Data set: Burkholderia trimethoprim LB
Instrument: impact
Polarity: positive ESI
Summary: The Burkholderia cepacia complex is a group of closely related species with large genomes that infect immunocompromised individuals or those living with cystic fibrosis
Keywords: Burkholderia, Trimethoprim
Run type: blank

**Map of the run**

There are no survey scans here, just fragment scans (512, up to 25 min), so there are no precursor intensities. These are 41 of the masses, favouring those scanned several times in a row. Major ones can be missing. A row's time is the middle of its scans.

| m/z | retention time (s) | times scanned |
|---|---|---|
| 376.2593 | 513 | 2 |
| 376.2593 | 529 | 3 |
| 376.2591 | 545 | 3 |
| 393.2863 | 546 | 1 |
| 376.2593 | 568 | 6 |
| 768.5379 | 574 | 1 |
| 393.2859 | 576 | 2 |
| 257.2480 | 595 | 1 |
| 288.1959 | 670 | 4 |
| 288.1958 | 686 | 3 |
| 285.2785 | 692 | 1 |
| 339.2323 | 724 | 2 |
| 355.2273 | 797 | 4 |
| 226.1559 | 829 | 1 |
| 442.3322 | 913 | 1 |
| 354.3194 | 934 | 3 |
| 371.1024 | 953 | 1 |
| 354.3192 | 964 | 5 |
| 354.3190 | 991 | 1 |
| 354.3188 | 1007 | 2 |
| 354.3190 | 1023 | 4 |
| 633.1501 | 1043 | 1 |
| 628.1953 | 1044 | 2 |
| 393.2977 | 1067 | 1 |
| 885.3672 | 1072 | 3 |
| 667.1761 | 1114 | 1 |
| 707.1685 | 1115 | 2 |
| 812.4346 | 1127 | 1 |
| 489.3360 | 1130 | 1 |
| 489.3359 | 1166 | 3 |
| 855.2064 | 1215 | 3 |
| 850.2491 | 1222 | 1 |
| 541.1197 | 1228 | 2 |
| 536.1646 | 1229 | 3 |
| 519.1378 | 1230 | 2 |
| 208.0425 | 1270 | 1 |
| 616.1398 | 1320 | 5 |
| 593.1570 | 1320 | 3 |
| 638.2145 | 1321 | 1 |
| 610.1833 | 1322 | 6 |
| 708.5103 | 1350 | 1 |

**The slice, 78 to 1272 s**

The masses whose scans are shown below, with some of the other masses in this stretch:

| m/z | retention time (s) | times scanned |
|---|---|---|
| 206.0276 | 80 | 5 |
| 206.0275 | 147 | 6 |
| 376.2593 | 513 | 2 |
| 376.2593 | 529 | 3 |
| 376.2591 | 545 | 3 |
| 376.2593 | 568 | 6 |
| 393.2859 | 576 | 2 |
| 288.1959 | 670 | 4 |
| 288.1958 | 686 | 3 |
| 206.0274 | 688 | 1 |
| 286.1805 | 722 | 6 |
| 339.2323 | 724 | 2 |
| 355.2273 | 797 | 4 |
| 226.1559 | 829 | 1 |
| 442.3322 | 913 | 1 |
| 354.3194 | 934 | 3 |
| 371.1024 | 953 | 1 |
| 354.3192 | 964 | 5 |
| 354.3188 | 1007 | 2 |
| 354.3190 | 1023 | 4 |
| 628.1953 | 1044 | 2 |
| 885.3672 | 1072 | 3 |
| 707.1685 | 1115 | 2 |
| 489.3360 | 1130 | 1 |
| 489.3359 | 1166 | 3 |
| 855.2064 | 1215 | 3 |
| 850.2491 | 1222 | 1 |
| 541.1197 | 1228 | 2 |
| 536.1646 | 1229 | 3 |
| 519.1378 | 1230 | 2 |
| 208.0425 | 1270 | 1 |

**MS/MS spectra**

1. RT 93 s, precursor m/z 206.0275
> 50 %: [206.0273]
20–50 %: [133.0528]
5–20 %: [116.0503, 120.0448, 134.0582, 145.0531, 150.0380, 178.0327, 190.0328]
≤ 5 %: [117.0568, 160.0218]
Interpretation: Fragments: 178.0327 C9H8NOS+, 160.0218 C9H6NS+, 150.0380 C8H8NS+, 120.0448 C7H6NO+, 116.0503 C8H6N+. C10H8NO2S+; most likely C10H7NO2S as [M+H]+. No structure assigned. Confidence 0.83.
Possible structures for C10H7NO2S [M+H]+ (probability):
O=Cc1csc(-c2ccccc2O)n1: 0.18
4-(3-hydroxy-2-pyridinyl)thiophene-2-carbaldehyde, O=Cc1cc(-c2ncccc2O)cs1: 0.06
5-(3-hydroxy-2-pyridinyl)thiophene-2-carbaldehyde, O=Cc1ccc(-c2ncccc2O)s1: 0.05
4-(5-hydroxy-2-pyridinyl)thiophene-2-carbaldehyde, O=Cc1cc(-c2ccc(O)cn2)cs1: 0.03
something else: 0.68

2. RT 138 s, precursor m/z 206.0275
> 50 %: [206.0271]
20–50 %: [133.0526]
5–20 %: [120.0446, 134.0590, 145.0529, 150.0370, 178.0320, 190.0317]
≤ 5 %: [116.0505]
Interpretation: C10H8NO2S+; most likely C10H7NO2S as [M+H]+. No structure assigned. Confidence 0.84.
Possible structures for C10H7NO2S [M+H]+ (probability):
O=Cc1csc(-c2ccccc2O)n1: 0.18
4-(3-hydroxy-2-pyridinyl)thiophene-2-carbaldehyde, O=Cc1cc(-c2ncccc2O)cs1: 0.06
5-(3-hydroxy-2-pyridinyl)thiophene-2-carbaldehyde, O=Cc1ccc(-c2ncccc2O)s1: 0.05
4-(5-hydroxy-2-pyridinyl)thiophene-2-carbaldehyde, O=Cc1cc(-c2ccc(O)cn2)cs1: 0.03
something else: 0.68

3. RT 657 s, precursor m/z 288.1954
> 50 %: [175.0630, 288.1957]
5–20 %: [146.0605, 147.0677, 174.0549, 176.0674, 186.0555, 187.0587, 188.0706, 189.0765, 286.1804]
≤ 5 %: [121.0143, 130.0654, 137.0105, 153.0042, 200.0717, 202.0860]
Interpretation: Assigned product ions: 188.0706 C11H10NO2+, 174.0549 C10H8NO2+, 146.0605 C9H8NO+. Ion formula C18H26NO2+; adduct and structure open. Confidence 1.00. Class: Quinolines and derivatives.

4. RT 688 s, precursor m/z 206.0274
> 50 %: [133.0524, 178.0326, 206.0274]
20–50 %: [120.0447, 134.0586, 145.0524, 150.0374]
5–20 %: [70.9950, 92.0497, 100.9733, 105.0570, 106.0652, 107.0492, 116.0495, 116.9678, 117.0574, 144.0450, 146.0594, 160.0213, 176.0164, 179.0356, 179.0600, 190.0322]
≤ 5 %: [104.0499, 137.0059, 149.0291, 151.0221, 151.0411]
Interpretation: Neutral losses: CO to 178.0326, CH2O2 to 160.0213. C10H8NO2S+; most likely C10H7NO2S as [M+H]+. No structure assigned. Confidence 0.79.
Possible structures for C10H7NO2S [M+H]+ (probability):
O=Cc1csc(-c2ccccc2O)n1: 0.17
4-(3-hydroxy-2-pyridinyl)thiophene-2-carbaldehyde, O=Cc1cc(-c2ncccc2O)cs1: 0.06
5-(3-hydroxy-2-pyridinyl)thiophene-2-carbaldehyde, O=Cc1ccc(-c2ncccc2O)s1: 0.05
4-(5-hydroxy-2-pyridinyl)thiophene-2-carbaldehyde, O=Cc1cc(-c2ccc(O)cn2)cs1: 0.03
something else: 0.69

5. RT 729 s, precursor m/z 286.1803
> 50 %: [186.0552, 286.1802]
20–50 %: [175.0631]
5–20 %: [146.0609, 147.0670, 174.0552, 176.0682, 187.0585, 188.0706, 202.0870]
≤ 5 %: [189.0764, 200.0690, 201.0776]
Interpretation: Assigned product ions: 188.0706 C11H10NO2+, 186.0552 C11H8NO2+. C18H24NO2+; most likely C18H23NO2 as [M+H]+. No structure assigned. Confidence 0.97. Class: Quinolines and derivatives.

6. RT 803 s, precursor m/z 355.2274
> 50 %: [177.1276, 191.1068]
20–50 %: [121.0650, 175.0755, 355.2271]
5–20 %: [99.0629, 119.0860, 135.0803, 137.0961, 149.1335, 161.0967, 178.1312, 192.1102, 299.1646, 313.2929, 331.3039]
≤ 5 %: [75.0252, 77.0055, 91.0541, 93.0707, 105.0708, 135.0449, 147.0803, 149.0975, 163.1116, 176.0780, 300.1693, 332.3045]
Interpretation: C23H31O3+; most likely C23H30O3 as [M+H]+. No structure assigned. Confidence 0.95. Class: Benzene and substituted derivatives.
Possible structures for C23H30O3 [M+H]+ (probability):
Cc1cc(C(C)(C)C)cc(Cc2cc(C(C)(C)C)cc(C=O)c2O)c1O: 0.14
something else: 0.86

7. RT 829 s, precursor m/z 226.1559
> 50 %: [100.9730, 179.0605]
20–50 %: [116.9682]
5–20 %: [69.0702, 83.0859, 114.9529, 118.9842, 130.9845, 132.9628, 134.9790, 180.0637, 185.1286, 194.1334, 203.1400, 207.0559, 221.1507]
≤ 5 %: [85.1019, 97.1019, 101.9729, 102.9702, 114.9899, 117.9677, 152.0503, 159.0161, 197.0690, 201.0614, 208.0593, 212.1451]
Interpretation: Small ions: 83.0859 C6H11+, 69.0702 C5H9+. No confident formula. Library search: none.

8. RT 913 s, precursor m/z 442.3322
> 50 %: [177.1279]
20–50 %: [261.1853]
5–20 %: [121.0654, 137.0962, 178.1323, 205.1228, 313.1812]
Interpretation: C28H44NO3+; most likely C28H40O3 as [M+NH4]+. No structure assigned. Confidence 0.99. Class: Benzene and substituted derivatives.

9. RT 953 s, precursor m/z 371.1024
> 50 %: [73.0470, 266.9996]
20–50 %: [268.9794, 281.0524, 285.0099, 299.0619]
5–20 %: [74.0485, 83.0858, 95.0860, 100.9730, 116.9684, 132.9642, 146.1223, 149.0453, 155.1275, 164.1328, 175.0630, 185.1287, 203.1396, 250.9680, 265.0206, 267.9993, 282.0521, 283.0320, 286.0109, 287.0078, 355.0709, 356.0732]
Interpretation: Small ions: 95.0860 C7H11+, 83.0858 C6H11+. No confident formula. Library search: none.

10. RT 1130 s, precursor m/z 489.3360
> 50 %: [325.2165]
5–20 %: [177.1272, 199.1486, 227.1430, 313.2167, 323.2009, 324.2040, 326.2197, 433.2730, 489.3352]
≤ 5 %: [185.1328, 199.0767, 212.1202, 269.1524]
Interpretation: Tentative formulas, best first: C26H50O6P+ 0.11. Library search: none.

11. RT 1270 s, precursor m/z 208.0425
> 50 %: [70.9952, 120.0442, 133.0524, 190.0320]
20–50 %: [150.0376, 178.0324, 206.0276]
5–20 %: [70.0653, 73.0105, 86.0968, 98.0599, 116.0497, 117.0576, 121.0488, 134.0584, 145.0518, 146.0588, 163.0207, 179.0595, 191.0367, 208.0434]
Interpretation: Fragments: 120.0442 C7H6NO+, 70.9952 C3H3S+. Ion formula C10H10NO2S+; adduct and structure open. Confidence 0.99. Class: Azoles.

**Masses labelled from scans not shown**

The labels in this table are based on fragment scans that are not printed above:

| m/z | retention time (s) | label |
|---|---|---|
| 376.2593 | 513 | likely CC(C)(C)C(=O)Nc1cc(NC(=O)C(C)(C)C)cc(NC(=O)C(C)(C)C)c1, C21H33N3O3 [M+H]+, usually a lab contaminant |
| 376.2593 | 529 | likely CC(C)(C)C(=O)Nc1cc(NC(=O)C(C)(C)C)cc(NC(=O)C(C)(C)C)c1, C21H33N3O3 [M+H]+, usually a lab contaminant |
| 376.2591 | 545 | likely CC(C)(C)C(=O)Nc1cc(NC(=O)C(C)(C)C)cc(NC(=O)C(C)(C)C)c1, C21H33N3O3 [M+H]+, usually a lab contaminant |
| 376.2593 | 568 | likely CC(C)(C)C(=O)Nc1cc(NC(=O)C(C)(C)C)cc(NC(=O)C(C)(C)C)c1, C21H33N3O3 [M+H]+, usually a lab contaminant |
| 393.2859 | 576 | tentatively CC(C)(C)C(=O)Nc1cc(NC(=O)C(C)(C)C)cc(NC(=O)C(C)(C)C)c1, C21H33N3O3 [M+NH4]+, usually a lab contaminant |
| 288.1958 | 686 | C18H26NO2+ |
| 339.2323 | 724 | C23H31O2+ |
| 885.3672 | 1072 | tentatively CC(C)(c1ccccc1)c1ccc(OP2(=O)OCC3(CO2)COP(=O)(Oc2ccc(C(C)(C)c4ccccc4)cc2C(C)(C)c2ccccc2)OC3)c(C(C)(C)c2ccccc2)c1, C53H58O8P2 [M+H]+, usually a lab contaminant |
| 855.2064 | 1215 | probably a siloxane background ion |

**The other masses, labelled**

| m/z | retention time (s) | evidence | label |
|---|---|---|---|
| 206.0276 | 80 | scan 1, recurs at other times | probably C10H7NO2S [M+H]+ (perhaps background, or a peak's tail) |
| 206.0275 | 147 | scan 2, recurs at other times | probably C10H7NO2S [M+H]+ (perhaps background, or a peak's tail) |
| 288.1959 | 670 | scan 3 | C18H26NO2+ |
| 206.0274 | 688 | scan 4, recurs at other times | probably C10H7NO2S [M+H]+ (perhaps background, or a peak's tail) |
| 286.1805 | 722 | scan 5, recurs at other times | probably C18H23NO2 [M+H]+ (perhaps background, or a peak's tail) |
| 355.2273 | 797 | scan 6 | probably C23H30O3 [M+H]+ |
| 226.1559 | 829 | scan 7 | unknown |
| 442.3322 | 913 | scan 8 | probably C28H40O3 [M+NH4]+ |
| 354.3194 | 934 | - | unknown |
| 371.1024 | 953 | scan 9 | unknown |
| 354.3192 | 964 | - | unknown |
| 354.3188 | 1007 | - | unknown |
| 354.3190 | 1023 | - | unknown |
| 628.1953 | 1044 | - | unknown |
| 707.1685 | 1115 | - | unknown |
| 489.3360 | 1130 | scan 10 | unknown |
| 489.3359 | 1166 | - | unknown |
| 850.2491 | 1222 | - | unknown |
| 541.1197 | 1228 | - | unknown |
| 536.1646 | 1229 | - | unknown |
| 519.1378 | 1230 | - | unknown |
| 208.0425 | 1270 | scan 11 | C10H10NO2S+ |